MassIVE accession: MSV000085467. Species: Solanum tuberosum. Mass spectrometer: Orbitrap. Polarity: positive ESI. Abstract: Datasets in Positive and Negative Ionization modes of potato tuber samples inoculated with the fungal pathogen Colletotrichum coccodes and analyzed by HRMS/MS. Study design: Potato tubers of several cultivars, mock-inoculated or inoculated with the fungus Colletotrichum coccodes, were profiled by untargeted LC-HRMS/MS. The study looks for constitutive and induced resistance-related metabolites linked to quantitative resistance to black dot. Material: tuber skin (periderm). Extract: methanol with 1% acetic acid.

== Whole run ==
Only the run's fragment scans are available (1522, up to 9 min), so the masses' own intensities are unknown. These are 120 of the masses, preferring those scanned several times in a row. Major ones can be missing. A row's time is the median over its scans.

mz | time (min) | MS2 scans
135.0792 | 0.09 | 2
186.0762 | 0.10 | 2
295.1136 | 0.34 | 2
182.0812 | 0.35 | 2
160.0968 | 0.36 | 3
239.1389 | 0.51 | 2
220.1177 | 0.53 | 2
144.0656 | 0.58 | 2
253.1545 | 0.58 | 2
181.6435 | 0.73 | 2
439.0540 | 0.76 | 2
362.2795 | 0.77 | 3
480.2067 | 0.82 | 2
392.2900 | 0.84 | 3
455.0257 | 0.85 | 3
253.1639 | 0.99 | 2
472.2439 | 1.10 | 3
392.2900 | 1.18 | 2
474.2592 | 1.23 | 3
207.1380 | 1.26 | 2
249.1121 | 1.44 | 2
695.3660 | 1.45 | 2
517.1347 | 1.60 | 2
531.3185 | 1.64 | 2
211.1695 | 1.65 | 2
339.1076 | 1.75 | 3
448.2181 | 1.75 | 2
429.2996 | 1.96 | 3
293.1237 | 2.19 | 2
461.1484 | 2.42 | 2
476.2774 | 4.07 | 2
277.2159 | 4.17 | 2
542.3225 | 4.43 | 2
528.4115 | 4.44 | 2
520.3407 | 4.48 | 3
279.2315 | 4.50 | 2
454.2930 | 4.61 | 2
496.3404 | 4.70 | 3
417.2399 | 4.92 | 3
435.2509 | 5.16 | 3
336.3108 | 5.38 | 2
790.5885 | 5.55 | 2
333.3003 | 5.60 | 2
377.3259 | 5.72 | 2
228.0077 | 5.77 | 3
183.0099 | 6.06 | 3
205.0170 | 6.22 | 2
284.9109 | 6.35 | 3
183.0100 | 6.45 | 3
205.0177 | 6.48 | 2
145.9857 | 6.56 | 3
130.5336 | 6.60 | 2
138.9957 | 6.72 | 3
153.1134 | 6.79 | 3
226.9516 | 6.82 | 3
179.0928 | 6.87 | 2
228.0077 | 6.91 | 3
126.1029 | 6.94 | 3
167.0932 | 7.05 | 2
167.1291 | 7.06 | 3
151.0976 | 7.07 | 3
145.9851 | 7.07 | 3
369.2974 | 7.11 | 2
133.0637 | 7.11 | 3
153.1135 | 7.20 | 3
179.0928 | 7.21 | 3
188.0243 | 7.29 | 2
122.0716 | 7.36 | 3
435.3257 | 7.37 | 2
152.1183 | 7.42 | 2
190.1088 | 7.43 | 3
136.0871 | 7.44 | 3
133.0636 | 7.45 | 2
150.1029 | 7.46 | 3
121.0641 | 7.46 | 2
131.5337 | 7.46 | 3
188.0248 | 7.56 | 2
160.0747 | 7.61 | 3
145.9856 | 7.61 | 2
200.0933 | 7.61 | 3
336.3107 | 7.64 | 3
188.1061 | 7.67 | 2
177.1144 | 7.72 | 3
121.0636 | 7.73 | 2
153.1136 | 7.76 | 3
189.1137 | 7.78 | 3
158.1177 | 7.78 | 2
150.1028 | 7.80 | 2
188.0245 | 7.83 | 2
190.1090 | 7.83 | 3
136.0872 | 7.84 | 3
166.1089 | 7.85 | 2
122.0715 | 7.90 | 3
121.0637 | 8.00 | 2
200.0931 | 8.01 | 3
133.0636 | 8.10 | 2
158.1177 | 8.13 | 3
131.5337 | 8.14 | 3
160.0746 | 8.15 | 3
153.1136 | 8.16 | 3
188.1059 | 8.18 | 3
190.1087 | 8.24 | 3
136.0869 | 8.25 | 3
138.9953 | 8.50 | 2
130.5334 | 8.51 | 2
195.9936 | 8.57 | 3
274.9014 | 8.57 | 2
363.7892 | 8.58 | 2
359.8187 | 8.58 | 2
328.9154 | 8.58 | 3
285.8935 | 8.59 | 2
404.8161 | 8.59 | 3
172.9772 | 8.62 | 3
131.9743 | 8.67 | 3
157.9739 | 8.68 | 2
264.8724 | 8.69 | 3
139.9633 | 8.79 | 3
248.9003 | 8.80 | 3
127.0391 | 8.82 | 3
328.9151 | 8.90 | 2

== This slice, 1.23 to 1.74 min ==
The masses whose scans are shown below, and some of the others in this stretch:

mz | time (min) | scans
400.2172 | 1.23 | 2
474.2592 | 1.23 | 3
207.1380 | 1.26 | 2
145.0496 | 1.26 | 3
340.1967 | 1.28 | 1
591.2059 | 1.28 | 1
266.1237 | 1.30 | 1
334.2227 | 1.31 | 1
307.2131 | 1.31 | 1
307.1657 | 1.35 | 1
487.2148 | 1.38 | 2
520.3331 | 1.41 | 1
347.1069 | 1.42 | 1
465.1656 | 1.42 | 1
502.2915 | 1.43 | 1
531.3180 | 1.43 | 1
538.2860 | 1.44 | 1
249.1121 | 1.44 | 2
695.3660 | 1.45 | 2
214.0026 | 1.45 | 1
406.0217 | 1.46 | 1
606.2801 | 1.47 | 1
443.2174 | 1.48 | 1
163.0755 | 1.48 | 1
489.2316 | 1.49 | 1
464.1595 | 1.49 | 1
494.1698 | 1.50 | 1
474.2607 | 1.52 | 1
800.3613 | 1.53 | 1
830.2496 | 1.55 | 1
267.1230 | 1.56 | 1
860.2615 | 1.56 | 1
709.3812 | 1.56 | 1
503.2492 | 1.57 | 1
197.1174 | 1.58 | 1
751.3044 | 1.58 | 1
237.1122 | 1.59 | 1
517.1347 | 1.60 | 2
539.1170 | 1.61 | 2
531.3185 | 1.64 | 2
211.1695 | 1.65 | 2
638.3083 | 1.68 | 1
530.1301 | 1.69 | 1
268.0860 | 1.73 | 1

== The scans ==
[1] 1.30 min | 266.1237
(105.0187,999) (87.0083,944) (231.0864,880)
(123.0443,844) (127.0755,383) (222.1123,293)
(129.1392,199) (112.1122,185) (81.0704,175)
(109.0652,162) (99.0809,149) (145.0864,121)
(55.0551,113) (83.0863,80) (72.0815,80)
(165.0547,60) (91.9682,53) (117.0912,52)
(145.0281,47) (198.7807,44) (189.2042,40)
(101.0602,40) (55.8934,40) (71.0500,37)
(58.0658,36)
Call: Ion C10H20NO7+, likely [M+NH4]+ of C10H16O7; structure open. Estimated probability 0.86.
Annotated peaks:
  55.0551 = C4H7+
  81.0704 = C6H9+
  83.0863 = C6H11+
  87.0083 = C3H3O3+
  99.0809 = C6H11O+
  105.0187 = C3H5O4+
  109.0652 = C7H9O+
  117.0912 = C6H13O2+
  123.0443 = C7H7O2+
  127.0755 = C7H11O2+
  145.0281 = C9H5O2+
  145.0864 = C7H13O3+
  165.0547 = C9H9O3+
  231.0864 = C10H15O6+ (H2O + NH3 lost)

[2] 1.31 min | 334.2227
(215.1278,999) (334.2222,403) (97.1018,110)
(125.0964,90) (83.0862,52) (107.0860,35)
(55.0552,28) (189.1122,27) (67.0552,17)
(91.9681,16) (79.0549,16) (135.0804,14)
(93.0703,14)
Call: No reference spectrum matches. Tentative formulas, best first: C16H32NO6+, score 0.85. Assuming C16H32NO6+: fragments: 215.1278 C11H19O4+, 125.0964 C8H13O+, 97.1018 C7H13+, 83.0862 C6H11+.

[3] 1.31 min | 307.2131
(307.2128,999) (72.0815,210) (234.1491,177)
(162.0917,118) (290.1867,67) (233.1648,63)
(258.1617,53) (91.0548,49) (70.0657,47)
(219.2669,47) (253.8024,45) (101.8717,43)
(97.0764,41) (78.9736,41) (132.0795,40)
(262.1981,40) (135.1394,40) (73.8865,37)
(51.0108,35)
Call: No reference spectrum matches. Tentative formulas, best first: C16H27N4O2+, score 0.83. If right, neutral C16H26N4O2, [M+H]+. Assuming C16H27N4O2+: assigned product ions: 290.1867 C16H24N3O2+, 258.1617 C15H20N3O+, 234.1491 C14H20NO2+, 233.1648 C14H21N2O+, 162.0917 C10H12NO+, 97.0764 C5H9N2+, 91.0548 C7H7+, 72.0815 C4H10N+, 70.0657 C4H8N+. Neutral losses: NH3 to 290.1867.

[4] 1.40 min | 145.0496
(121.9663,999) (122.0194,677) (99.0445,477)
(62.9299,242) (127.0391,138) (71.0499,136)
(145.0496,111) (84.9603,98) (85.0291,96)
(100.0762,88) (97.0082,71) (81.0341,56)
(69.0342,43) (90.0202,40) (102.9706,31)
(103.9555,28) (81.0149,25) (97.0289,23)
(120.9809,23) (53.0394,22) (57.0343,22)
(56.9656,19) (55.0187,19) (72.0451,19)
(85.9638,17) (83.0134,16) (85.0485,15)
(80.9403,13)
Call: Composition C6H9O4+; not identified further. Possibly formed in the source. Some main peaks are unassigned, so the spectrum may be mixed.

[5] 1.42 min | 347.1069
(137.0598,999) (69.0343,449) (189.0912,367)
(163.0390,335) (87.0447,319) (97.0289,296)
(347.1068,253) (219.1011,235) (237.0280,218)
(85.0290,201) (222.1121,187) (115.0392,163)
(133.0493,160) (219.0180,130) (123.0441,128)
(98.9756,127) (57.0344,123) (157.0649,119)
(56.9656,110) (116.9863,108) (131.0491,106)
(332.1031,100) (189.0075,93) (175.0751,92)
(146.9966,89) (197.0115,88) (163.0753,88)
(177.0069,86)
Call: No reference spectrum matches. Formula: undetermined. By mass alone: 115.0392 C5H7O3+, 87.0447 C4H7O2+, 85.0290 C4H5O2+, 69.0343 C4H5O+, 57.0344 C3H5O+.

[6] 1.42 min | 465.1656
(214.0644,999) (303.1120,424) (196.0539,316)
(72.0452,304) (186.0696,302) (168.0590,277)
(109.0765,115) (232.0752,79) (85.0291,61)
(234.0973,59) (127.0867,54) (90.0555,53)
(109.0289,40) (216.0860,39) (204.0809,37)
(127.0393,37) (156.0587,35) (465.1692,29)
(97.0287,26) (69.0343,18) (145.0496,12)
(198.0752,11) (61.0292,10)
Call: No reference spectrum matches. Tentative formulas, best first: C17H29N4O9S+, score 0.09. Neutral losses: C6H10O5 to 303.1120. By mass alone: 109.0765 C6H9N2+, 90.0555 C3H8NO2+, 85.0291 C4H5O2+, 72.0452 C3H6NO+.

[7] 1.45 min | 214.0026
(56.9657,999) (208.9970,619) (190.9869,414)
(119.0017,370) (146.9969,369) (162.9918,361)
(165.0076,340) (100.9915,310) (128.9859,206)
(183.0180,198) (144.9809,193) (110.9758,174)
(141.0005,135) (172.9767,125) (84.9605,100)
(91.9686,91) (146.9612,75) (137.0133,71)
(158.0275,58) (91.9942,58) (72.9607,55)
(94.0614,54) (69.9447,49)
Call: Reads as calcium adduct ion (CaC6H8NO5+). Estimated probability 0.94.

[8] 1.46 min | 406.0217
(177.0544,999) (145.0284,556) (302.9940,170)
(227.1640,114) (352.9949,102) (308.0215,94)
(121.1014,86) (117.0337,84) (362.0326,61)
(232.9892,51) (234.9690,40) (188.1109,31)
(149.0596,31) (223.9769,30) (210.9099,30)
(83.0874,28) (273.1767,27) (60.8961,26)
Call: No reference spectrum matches. Formula: undetermined. By mass alone: 121.1014 C9H13+.

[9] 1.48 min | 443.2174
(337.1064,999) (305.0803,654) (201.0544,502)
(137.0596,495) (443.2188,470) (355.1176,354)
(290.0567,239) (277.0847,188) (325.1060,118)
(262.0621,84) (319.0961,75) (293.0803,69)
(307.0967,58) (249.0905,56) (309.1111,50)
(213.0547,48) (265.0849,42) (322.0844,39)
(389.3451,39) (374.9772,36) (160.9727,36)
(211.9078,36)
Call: Ion formula probably C24H31N2O6+.

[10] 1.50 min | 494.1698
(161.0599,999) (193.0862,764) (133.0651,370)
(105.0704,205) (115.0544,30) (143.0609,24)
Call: Ion C20H32NO11S+, likely [M+NH4]+ of C20H28O11S; structure open. Another ion of the same compound would help confirm this. Estimated probability 0.76.
Annotated peaks:
  105.0704 = C8H9+
  133.0651 = C9H9O+
  161.0599 = C10H9O2+
  193.0862 = C11H13O3+

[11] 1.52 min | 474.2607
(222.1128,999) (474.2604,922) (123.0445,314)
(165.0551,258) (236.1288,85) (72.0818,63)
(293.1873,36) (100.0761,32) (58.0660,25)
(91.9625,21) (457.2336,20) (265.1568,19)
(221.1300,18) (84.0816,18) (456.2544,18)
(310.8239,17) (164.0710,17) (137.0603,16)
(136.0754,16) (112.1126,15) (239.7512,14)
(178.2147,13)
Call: Likely Di-dihydrocaffeoyl spermidine, O=C(CCc1ccc(O)c(O)c1)NCCCCNCCCNC(=O)CCc1ccc(O)c(O)c1 (C25H35N3O6, [M+H]+). Estimated probability 0.82. Class: Phenols.
Chance of each structure for C25H35N3O6 [M+H]+:
  Di-dihydrocaffeoyl spermidine, O=C(CCc1ccc(O)c(O)c1)NCCCCNCCCNC(=O)CCc1ccc(O)c(O)c1: 82%
  NCCCCN(CCCNC(=O)CCc1ccc(O)c(O)c1)C(=O)CCc1ccc(O)c(O)c1: 6%
  NCCCNCCCCN(C(=O)CCc1ccc(O)c(O)c1)C(=O)CCc1ccc(O)c(O)c1: 3%
  NCCCN(CCCCNC(=O)CCc1ccc(O)c(O)c1)C(=O)CCc1ccc(O)c(O)c1: 3%
  not listed: 6%
Annotated peaks:
  72.0818 = C4H10N+
  123.0445 = C7H7O2+ from *Cc1ccc(O)c(O)c1
  165.0551 = C9H9O3+ from *C(=O)CCc1ccc(O)c(O)c1
  222.1128 = C12H16NO3+ from *CCCNC(=O)CCc1ccc(O)c(O)c1
  236.1288 = C13H18NO3+ from *CCCCNC(=O)CCc1ccc(O)c(O)c1
  474.2604 = C25H36N3O6+ precursor

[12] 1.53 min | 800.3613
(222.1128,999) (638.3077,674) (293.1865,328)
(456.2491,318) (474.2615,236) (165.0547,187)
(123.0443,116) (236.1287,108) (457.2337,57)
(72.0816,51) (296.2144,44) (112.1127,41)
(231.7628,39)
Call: Ion C40H54N3O14+, likely [M+H]+ of C40H53N3O14; structure open. Estimated probability 0.86.
Annotated peaks:
  72.0816 = C4H10N+
  112.1127 = C7H14N+
  123.0443 = C7H7O2+
  165.0547 = C9H9O3+
  222.1128 = C12H16NO3+
  236.1287 = C13H18NO3+
  293.1865 = C16H25N2O3+
  456.2491 = C25H34N3O5+
  457.2337 = C25H33N2O6+
  474.2615 = C25H36N3O6+
  638.3077 = C34H44N3O9+

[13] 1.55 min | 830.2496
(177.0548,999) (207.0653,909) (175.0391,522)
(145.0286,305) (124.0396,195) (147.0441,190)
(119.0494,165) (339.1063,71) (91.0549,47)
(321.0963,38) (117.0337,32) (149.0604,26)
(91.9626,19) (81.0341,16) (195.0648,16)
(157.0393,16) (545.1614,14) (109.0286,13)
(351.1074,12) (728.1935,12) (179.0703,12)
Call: Ion formula probably C39H44NO19+. Estimated probability 0.56.
Annotated peaks:
  91.0549 = C7H7+
  119.0494 = C8H7O+
  124.0396 = C6H6NO2+
  145.0286 = C9H5O2+
  147.0441 = C9H7O2+
  175.0391 = C10H7O3+
  177.0548 = C10H9O3+
  207.0653 = C11H11O4+
  339.1063 = C16H19O8+

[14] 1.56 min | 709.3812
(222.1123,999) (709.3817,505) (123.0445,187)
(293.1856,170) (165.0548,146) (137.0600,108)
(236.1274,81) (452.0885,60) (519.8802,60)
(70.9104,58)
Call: Ion C38H53N4O9+, likely [M+H]+ of C38H52N4O9; structure open. Estimated probability 0.78.
Annotated peaks:
  123.0445 = C7H7O2+
  137.0600 = C8H9O2+
  165.0548 = C9H9O3+
  222.1123 = C12H16NO3+
  293.1856 = C16H25N2O3+
  709.3817 = C38H53N4O9+ precursor

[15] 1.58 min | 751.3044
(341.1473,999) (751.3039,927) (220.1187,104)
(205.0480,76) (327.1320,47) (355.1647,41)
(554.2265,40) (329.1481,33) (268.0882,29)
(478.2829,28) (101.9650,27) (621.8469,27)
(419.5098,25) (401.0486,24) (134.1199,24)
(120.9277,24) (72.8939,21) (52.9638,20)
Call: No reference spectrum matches. Tentative formulas, best first: C40H51N2O8S2+, score 0.11.

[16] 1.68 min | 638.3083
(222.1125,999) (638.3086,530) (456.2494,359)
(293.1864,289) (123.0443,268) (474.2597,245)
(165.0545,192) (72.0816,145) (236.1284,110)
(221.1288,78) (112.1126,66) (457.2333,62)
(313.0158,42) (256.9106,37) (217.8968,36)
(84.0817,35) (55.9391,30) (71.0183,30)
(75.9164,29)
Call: Tentatively O=C(CCc1ccc(O)c(O)c1)NCCCCN(CCCNC(=O)CCc1ccc(O)c(O)c1)C(=O)CCc1ccc(O)c(O)c1 (C34H43N3O9, [M+H]+). Estimated probability 0.56. Class: Phenols.
Chance of each structure for C34H43N3O9 [M+H]+:
  O=C(CCc1ccc(O)c(O)c1)NCCCCN(CCCNC(=O)CCc1ccc(O)c(O)c1)C(=O)CCc1ccc(O)c(O)c1: 56%
  O=C(CCc1ccc(O)c(O)c1)NCCCNCCCCN(C(=O)CCc1ccc(O)c(O)c1)C(=O)CCc1ccc(O)c(O)c1 (in silico): 3%
  not listed: 41%
Annotated peaks:
  72.0816 = C4H10N+
  112.1126 = C7H14N+
  123.0443 = C7H7O2+
  165.0545 = C9H9O3+
  221.1288 = C12H17N2O2+
  222.1125 = C12H16NO3+
  236.1284 = C13H18NO3+
  293.1864 = C16H25N2O3+
  456.2494 = C25H34N3O5+
  457.2333 = C25H33N2O6+
  474.2597 = C25H36N3O6+
  638.3086 = C34H44N3O9+ precursor

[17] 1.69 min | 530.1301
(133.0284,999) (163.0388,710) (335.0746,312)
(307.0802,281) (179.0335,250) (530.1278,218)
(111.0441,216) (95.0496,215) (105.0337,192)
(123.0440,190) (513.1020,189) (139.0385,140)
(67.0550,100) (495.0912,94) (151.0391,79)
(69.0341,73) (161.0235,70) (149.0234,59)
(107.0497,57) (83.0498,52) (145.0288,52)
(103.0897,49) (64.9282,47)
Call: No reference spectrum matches. Tentative formulas, best first: C17H30N3O12P2+, score 0.47; C25H24NO12+, score 0.47. By mass alone: 107.0497 C7H7O+, 83.0498 C5H7O+, 69.0341 C4H5O+, 67.0550 C5H7+.

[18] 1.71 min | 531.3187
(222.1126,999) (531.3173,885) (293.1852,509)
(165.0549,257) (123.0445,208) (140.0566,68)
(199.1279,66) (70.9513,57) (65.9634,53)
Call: Likely Kukoamine A, O=C(CCc1ccc(O)c(O)c1)NCCCNCCCCNCCCNC(=O)CCc1ccc(O)c(O)c1 (C28H42N4O6, [M+H]+). Estimated probability 0.81. Class: Phenols.
Chance of each structure for C28H42N4O6 [M+H]+:
  Kukoamine A, O=C(CCc1ccc(O)c(O)c1)NCCCNCCCCNCCCNC(=O)CCc1ccc(O)c(O)c1: 81%
  Kukoamine B, NCCCN(CCCCNCCCNC(=O)CCc1ccc(O)c(O)c1)C(=O)CCc1ccc(O)c(O)c1: 14%
  not listed: 5%
Annotated peaks:
  123.0445 = C7H7O2+ from *Cc1ccc(O)c(O)c1
  140.0566 = C3H10NO5+
  165.0549 = C9H9O3+ from *C(=O)CCc1ccc(O)c(O)c1
  222.1126 = C12H16NO3+ from *CCCNC(=O)CCc1ccc(O)c(O)c1
  293.1852 = C16H25N2O3+ from *CCCCNCCCNC(=O)CCc1ccc(O)c(O)c1
  531.3173 = C28H43N4O6+ precursor

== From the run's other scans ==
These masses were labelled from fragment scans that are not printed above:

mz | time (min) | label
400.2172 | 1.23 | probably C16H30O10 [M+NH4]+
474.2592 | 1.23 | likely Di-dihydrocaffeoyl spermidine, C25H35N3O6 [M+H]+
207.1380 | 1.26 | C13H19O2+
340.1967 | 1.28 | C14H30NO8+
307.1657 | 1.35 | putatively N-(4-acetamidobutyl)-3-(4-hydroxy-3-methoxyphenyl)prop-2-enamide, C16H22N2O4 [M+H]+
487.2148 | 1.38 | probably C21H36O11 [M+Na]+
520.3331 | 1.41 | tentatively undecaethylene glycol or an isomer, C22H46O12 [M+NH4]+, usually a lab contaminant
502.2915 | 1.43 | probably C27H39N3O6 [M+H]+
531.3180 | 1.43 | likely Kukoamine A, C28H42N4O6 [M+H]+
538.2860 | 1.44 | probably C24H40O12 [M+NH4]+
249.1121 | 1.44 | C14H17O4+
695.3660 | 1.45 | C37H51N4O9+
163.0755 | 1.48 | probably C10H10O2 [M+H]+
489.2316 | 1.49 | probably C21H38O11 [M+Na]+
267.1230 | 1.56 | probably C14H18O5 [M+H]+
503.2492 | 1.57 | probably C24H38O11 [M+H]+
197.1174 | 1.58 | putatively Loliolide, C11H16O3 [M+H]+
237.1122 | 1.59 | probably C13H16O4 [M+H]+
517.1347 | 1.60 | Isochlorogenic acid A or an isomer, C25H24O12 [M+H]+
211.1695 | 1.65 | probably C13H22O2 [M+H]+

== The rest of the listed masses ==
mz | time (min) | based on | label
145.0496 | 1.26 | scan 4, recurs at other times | probably C6H9O4+ (the spectrum may be mixed) (perhaps background, or a peak's tail)
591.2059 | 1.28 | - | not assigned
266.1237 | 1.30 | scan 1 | probably C10H16O7 [M+NH4]+
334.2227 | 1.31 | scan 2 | not assigned
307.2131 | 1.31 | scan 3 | not assigned
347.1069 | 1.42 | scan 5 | not assigned
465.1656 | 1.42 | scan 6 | not assigned
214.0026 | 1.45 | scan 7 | probably a calcium adduct ion
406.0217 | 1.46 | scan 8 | not assigned
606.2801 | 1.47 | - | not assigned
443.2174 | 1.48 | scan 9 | tentatively C24H31N2O6+
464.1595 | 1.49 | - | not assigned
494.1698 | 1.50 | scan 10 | probably C20H28O11S [M+NH4]+
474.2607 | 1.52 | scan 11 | likely Di-dihydrocaffeoyl spermidine, C25H35N3O6 [M+H]+
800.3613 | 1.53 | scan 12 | probably C40H53N3O14 [M+H]+
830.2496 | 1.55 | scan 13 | tentatively C39H44NO19+
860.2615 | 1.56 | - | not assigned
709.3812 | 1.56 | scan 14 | probably C38H52N4O9 [M+H]+
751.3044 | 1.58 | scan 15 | not assigned
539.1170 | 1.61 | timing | probably [M+Na]+ of the molecule that gives 517.1347 (Isochlorogenic acid A or an isomer)
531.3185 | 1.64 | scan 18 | likely Kukoamine A, C28H42N4O6 [M+H]+
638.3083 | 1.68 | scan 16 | tentatively O=C(CCc1ccc(O)c(O)c1)NCCCCN(CCCNC(=O)CCc1ccc(O)c(O)c1)C(=O)CCc1ccc(O)c(O)c1, C34H43N3O9 [M+H]+
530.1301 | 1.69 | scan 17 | not assigned
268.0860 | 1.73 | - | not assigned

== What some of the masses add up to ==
- At 1.60 min, 2 masses probably come from one molecule, Isochlorogenic acid A or an isomer (C25H24O12): 517.1347 [M+H]+ and 539.1170 [M+Na]+.